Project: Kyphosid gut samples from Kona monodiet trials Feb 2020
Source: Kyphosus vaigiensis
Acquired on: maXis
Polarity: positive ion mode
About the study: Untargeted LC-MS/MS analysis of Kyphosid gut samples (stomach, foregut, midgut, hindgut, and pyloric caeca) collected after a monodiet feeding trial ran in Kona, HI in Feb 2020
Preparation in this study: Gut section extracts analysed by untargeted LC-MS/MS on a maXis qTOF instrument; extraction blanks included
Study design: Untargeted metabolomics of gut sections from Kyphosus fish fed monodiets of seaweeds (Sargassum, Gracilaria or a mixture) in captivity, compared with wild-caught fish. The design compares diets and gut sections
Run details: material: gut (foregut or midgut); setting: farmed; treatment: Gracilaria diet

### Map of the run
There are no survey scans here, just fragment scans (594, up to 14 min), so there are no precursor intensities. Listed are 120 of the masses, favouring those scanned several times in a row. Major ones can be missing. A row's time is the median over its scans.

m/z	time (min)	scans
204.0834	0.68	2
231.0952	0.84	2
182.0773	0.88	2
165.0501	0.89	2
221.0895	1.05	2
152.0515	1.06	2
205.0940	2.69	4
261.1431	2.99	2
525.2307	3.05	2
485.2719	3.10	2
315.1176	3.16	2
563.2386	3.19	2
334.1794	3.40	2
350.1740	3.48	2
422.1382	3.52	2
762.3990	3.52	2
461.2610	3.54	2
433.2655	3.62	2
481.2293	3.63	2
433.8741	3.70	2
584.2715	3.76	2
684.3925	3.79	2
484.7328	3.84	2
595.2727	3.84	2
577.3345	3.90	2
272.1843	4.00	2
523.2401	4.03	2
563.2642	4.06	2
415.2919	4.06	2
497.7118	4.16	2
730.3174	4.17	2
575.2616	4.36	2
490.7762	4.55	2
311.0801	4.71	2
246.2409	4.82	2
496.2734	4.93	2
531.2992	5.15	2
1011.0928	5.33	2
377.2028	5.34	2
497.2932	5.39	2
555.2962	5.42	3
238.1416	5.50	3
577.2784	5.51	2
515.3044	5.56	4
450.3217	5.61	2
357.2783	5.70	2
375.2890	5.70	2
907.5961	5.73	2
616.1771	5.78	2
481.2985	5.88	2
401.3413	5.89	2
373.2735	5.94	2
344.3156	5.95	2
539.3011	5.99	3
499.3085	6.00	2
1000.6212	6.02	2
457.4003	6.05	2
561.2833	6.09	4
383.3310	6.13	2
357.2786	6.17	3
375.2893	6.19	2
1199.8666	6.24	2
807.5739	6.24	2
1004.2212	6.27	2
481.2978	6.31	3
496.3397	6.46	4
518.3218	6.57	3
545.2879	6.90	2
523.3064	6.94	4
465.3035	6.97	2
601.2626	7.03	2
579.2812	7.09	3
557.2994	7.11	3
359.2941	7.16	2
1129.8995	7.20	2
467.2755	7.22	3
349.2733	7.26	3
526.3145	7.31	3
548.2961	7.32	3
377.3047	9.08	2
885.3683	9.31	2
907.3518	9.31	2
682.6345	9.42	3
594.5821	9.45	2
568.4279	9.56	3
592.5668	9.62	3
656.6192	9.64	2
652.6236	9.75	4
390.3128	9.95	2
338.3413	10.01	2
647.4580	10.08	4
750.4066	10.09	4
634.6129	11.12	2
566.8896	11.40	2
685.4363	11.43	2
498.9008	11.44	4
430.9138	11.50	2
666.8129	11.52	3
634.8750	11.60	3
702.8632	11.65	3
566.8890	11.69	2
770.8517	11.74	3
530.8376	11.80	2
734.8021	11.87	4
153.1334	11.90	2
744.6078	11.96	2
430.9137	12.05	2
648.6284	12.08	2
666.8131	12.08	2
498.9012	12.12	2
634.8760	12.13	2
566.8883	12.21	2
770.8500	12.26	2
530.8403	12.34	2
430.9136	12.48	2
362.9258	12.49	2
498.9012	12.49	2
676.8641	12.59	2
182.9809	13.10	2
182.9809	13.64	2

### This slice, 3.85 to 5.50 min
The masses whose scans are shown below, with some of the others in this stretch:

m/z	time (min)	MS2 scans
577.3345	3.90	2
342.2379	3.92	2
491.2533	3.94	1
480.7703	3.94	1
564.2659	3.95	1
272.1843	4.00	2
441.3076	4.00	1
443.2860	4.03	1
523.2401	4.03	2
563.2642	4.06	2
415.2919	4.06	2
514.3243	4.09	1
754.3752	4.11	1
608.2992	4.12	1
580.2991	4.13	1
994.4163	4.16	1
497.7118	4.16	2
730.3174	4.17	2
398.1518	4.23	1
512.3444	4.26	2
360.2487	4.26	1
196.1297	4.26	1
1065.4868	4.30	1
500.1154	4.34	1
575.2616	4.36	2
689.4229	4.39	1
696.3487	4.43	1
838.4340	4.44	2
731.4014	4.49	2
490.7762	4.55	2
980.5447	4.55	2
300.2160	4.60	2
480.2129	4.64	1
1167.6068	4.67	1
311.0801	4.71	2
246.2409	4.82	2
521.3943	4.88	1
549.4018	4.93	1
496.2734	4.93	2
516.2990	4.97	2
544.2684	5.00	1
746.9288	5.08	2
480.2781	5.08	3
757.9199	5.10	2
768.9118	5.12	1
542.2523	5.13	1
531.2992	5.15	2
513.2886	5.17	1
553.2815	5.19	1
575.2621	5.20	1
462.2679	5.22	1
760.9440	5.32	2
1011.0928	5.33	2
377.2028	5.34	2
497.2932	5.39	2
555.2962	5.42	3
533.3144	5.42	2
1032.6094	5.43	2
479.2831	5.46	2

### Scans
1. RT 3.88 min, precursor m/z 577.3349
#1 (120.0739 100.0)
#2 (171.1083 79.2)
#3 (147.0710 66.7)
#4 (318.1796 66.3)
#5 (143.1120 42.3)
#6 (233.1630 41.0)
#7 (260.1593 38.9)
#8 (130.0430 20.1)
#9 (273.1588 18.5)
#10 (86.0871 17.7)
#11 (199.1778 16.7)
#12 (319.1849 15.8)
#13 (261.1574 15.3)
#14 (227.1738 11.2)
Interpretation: Ion formula probably C28H45N6O7+.

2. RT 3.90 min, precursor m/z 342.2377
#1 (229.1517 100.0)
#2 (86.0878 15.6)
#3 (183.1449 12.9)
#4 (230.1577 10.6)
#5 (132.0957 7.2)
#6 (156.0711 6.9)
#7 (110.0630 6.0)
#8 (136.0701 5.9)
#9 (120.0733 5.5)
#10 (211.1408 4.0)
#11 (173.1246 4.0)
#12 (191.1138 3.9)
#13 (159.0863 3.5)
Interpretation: Composition C17H32N3O4+; not identified further. This scan alone may not settle the call. Much of the strong signal is not assigned to this ion.

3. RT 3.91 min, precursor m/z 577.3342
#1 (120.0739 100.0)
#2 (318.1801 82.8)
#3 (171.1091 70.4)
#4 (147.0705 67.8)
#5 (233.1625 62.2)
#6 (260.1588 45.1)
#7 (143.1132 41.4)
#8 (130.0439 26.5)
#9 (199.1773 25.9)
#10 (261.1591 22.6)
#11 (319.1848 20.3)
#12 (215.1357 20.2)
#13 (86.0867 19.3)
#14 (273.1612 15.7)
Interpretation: Ion formula probably C28H45N6O7+.

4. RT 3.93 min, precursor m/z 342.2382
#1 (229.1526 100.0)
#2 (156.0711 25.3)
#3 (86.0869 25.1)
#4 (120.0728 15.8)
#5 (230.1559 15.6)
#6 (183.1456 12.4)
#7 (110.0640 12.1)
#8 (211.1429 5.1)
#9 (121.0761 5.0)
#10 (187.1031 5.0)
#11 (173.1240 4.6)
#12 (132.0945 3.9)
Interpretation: Ion formula probably C17H32N3O4+.

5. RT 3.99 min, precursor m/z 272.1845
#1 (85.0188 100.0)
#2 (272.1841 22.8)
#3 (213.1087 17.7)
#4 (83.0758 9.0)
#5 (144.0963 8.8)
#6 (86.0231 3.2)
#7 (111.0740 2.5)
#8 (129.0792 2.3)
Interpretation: Ion formula probably C14H26NO4+. This scan alone may not settle the call. Much of the strong signal is not assigned to this ion.

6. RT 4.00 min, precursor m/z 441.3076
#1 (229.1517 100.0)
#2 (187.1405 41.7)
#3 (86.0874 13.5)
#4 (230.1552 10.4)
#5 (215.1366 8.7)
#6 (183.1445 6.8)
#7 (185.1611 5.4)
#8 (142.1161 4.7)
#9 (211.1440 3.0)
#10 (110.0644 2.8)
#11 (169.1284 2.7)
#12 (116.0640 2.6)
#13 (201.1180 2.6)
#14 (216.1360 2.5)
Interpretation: Composition C22H41N4O5+; not identified further. This scan alone may not settle the call. Much of the strong signal is not assigned to this ion.

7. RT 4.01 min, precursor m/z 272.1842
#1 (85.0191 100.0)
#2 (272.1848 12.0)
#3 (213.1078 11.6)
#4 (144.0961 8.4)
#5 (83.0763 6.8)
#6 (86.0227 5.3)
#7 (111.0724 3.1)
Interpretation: Ion formula probably C14H26NO4+. This scan alone may not settle the call. Much of the strong signal is not assigned to this ion.

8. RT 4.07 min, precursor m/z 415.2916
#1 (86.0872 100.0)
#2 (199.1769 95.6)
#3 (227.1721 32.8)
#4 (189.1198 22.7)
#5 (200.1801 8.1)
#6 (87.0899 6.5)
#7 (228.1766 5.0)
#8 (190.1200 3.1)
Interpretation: Composition C20H39N4O5+; not identified further. This scan alone may not settle the call. Much of the strong signal is not assigned to this ion.

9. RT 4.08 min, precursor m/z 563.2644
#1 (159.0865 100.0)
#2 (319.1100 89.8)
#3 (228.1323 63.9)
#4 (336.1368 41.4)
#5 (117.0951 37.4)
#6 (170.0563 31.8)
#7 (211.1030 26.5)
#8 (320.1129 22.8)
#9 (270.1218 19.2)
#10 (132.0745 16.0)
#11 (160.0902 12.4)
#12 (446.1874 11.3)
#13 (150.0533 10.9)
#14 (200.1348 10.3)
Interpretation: Ion C26H39N6O6S+, likely [M+H]+ of C26H38N6O6S; structure open. (p = 0.95).
Ranked candidates for C26H38N6O6S [M+H]+:
  CSCCC(NC(=O)C(Cc1c[nH]c2ccccc12)NC(=O)C(CCC(N)=O)NC(=O)C(N)C(C)C)C(=O)O (in silico) 23%
  something else 77%
Peak formulas, by exact mass:
  270.1218 C7H20N5O4S+
  228.1323 C8H16N6O2+•
  211.1030 C5H15N4O5+
  170.0563 C6H8N3O3+
  150.0533 C6H6N4O+•

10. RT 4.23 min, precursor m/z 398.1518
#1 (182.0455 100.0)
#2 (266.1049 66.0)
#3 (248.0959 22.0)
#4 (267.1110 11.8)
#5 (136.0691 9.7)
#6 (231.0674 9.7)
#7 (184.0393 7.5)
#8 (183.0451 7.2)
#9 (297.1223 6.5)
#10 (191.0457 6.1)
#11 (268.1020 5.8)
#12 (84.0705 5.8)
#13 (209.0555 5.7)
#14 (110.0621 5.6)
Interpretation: Tentatively 2-Methylthioribosyl-trans-zeatin, CSc1nc(NCC=C(C)CO)c2ncn(C3OC(CO)C(O)C3O)c2n1 (C16H23N5O5S, [M+H]+). (p = 0.67).
Ranked candidates for C16H23N5O5S [M+H]+:
  2-Methylthioribosyl-trans-zeatin, CSc1nc(NCC=C(C)CO)c2ncn(C3OC(CO)C(O)C3O)c2n1 67%
  something else 33%
Peak formulas, by exact mass:
  209.0555 C9H9N2O4+
  191.0457 C9H7N2O3+
  183.0451 C12H7O2+

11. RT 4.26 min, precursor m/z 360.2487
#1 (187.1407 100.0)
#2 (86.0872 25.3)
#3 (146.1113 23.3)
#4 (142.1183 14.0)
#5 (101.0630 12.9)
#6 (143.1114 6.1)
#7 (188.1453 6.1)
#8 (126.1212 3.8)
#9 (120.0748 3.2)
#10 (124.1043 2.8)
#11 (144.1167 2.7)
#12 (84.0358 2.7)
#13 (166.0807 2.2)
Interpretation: Composition C17H34N3O5+; not identified further. This scan alone may not settle the call. Much of the strong signal is not assigned to this ion.

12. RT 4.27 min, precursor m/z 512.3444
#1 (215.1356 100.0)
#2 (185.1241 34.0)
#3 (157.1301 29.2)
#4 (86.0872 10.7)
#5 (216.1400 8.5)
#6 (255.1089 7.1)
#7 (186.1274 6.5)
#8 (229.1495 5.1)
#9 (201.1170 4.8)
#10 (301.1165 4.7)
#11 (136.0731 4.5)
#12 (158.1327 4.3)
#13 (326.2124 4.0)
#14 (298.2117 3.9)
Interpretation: Ion formula probably C25H46N5O6+. This scan alone may not settle the call.

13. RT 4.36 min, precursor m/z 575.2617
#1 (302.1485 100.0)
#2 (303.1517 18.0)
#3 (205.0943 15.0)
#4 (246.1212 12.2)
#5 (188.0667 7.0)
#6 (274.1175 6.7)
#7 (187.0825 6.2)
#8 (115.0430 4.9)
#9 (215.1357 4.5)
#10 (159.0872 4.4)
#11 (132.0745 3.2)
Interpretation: Composition C30H35N6O6+; not identified further. (p = 0.98). Likely class: Polypeptides.
Peak formulas, by exact mass:
  188.0667 C6H10N3O4+
  187.0825 C6H11N4O3+
  159.0872 C5H11N4O2+

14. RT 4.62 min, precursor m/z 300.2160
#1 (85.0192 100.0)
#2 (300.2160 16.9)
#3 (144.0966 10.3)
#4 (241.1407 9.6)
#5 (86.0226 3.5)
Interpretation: Ion formula probably C16H30NO4+. This scan alone may not settle the call. Much of the strong signal is not assigned to this ion.

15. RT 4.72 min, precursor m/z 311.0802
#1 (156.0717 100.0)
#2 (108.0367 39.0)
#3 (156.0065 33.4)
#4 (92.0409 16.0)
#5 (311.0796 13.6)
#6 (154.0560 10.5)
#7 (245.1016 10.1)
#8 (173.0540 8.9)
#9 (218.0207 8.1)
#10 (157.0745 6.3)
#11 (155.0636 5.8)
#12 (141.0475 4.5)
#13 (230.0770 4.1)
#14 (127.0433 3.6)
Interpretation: Likely Sulfadimethoxine, COc1cc(NS(=O)(=O)c2ccc(N)cc2)nc(OC)n1 or a close isomer (C12H14N4O4S, [M+H]+). (p = 0.73).
Ranked candidates for C12H14N4O4S [M+H]+:
  Sulfadimethoxine, COc1cc(NS(=O)(=O)c2ccc(N)cc2)nc(OC)n1 24%
  Sulfadoxine, COc1ncnc(NS(=O)(=O)c2ccc(N)cc2)c1OC 11%
  sulphamoprine, COc1cc(OC)nc(NS(=O)(=O)c2ccc(N)cc2)n1 3%
  something else 62%
Peak formulas, by exact mass:
  311.0796 C12H15N4O4S+ precursor
  155.0636 C7H11N2S+
  154.0560 C7H10N2S+•
  141.0475 C6H9N2S+

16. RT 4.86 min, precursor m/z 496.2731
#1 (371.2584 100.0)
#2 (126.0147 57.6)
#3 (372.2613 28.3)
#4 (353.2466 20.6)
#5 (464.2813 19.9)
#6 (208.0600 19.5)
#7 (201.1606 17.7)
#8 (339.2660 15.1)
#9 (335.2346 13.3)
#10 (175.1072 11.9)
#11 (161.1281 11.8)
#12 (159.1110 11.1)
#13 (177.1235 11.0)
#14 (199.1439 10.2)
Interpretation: Ion C26H42NO6S+, likely [M+H]+ of C26H41NO6S; structure open.

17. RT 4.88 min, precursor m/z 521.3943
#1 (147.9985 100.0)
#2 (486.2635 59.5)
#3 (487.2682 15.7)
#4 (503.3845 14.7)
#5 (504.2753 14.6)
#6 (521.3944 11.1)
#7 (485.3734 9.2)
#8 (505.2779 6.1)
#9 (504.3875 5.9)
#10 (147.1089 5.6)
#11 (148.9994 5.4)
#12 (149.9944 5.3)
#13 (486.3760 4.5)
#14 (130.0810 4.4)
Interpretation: Composition C30H53N2O5+; not identified further. This scan alone may not settle the call. Much of the strong signal is not assigned to this ion.

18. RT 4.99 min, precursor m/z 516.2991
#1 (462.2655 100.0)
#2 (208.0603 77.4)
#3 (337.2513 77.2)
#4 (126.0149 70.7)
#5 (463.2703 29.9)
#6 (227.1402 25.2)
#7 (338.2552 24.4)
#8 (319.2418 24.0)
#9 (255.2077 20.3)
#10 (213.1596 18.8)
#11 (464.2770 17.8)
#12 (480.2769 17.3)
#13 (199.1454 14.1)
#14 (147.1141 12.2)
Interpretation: [M+H]+ of C26H45NO7S; a weak lead is Taurocholic acid, CC(CCC(=O)NCCS(=O)(=O)O)C1CCC2C3C(O)CC4CC(O)CCC4(C)C3CC(O)C12C or something close to it. (p = 0.66).
Peak formulas, by exact mass:
  480.2769 C26H42NO5S+
  462.2655 C26H40NO4S+
  337.2513 C24H33O+
  319.2418 C24H31+
  208.0603 C10H10NO4+

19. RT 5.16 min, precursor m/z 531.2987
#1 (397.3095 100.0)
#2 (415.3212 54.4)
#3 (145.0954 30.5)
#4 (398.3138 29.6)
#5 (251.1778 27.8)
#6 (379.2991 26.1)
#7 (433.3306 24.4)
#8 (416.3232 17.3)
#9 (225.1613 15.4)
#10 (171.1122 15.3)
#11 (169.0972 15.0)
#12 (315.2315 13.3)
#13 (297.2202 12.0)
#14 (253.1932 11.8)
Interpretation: Composition C27H47O8S+; not identified further. This scan alone may not settle the call. Much of the strong signal is not assigned to this ion.

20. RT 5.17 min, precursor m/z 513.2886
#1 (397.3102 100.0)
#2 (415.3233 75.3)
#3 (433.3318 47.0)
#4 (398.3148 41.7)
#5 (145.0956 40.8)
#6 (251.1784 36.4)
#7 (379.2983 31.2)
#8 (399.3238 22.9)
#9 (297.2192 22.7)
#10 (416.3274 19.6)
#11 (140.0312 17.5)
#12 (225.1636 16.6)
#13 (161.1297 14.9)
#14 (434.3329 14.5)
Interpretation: Composition C27H45O7S+; not identified further. This scan alone may not settle the call.

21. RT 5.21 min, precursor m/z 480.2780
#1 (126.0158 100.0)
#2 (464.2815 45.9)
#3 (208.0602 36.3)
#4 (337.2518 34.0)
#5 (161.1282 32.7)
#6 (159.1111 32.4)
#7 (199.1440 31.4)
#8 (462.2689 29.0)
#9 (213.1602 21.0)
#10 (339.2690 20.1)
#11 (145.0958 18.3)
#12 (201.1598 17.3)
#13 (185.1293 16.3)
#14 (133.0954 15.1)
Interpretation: Composition C26H42NO5S+; not identified further. Much of the strong signal is not assigned to this ion.

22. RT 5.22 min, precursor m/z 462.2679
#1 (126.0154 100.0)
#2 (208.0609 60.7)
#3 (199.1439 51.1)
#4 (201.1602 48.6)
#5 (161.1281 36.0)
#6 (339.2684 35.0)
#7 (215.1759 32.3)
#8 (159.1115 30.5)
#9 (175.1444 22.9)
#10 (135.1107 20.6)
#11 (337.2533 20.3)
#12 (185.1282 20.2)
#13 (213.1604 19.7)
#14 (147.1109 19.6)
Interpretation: Composition C26H40NO4S+; not identified further. This ion alone may not settle the call. Much of the strong signal is not assigned to this ion.

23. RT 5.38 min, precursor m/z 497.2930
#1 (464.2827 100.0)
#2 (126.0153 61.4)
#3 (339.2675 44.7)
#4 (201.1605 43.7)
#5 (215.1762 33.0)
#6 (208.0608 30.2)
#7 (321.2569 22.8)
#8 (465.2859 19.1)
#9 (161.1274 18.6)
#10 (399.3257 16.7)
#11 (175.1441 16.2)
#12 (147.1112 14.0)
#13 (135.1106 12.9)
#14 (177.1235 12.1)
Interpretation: Composition C27H45O6S+; not identified further. This scan alone may not settle the call. Much of the strong signal is not assigned to this ion.

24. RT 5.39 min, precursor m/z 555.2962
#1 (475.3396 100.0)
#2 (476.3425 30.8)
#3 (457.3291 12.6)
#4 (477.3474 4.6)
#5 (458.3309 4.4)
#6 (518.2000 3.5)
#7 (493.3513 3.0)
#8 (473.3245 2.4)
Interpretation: Ion C27H48NaO8S+, likely [M+Na]+ of C27H48O8S; structure open. (p = 1.00). Likely class: Steroids and steroid derivatives.
Peak formulas, by exact mass:
  475.3396 C27H48NaO5+
  457.3291 C27H46NaO4+

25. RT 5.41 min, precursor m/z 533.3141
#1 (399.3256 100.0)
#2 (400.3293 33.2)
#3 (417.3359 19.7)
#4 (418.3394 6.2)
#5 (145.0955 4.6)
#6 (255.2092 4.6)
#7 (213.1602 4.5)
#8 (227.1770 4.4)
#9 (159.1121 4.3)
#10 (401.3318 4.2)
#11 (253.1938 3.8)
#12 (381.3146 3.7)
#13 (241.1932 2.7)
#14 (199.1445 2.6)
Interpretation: Elutes with scan 24, and the two masses fit one molecule, C27H48O8S, as [M+Na]+ there and [M+H]+ here. The ion is then C27H49O8S+.

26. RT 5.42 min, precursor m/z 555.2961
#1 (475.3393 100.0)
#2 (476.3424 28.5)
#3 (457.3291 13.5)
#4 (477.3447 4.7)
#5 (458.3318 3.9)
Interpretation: Ion C27H48NaO8S+, likely [M+Na]+ of C27H48O8S; structure open. (p = 1.00).
Peak formulas, by exact mass:
  475.3393 C27H48NaO5+
  457.3291 C27H46NaO4+

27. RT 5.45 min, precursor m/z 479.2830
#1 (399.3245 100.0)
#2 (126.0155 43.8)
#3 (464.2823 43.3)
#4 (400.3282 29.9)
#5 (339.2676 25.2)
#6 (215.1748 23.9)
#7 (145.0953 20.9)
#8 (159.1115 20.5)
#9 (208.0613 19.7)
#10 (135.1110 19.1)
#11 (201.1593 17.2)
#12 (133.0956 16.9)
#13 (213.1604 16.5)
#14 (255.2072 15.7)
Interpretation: Ion formula probably C27H43O5S+. This ion alone may not settle the call. Much of the strong signal is not assigned to this ion.

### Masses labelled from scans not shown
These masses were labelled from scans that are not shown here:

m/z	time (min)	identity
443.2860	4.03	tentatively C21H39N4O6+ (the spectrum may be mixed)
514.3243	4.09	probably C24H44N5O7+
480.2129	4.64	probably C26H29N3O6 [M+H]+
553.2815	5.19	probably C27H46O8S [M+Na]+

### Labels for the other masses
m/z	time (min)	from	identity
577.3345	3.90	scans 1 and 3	tentatively C28H45N6O7+
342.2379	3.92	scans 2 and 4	probably C17H32N3O4+ (the spectrum may be mixed)
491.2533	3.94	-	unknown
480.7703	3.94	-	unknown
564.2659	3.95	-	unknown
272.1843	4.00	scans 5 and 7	tentatively C14H26NO4+ (the spectrum may be mixed)
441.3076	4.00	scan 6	probably C22H41N4O5+ (the spectrum may be mixed)
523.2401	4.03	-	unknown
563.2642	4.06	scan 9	probably C26H38N6O6S [M+H]+
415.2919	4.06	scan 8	probably C20H39N4O5+ (the spectrum may be mixed)
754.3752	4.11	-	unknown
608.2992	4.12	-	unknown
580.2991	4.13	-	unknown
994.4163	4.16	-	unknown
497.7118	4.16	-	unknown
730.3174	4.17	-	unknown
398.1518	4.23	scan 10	tentatively 2-Methylthioribosyl-trans-zeatin, C16H23N5O5S [M+H]+
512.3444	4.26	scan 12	tentatively C25H46N5O6+
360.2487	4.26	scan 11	probably C17H34N3O5+ (the spectrum may be mixed)
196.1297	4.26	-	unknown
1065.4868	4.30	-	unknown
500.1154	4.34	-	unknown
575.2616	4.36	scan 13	C30H35N6O6+
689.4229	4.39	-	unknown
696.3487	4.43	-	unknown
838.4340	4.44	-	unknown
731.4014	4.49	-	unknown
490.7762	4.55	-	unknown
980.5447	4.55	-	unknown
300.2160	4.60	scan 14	tentatively C16H30NO4+ (the spectrum may be mixed)
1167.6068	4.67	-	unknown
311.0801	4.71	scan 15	likely Sulfadimethoxine or an isomer, C12H14N4O4S [M+H]+, often an added standard
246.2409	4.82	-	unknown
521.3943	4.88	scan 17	probably C30H53N2O5+ (the spectrum may be mixed)
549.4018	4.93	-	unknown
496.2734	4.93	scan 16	probably C26H41NO6S [M+H]+
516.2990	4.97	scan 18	tentatively Taurocholic acid or an isomer, C26H45NO7S [M+H]+
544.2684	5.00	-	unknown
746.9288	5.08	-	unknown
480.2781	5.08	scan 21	probably C26H42NO5S+ (the spectrum may be mixed)
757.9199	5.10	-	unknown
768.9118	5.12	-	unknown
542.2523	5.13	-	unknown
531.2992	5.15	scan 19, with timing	probably [M+H]+ of the molecule that gives 553.2815 (C27H46O8S)
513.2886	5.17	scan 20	probably C27H45O7S+
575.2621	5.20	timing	probably [M+2Na-H]+ of the molecule that gives 553.2815 (C27H46O8S)
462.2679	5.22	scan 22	probably C26H40NO4S+ (the spectrum may be mixed)
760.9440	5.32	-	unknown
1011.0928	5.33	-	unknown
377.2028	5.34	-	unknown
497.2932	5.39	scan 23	probably C27H45O6S+ (the spectrum may be mixed)
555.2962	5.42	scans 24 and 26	probably C27H48O8S [M+Na]+
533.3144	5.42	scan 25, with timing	probably [M+H]+ of the molecule that gives 555.2962 (C27H48O8S)
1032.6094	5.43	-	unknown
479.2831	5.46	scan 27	tentatively C27H43O5S+ (the spectrum may be mixed)

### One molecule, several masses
- At 5.19 min, 3 masses probably come from one molecule, C27H46O8S: 553.2815 [M+Na]+, 531.2992 [M+H]+ and 575.2621 [M+2Na-H]+.
- At 5.42 min, 2 masses probably come from one molecule, C27H48O8S: 555.2962 [M+Na]+ and 533.3144 [M+H]+.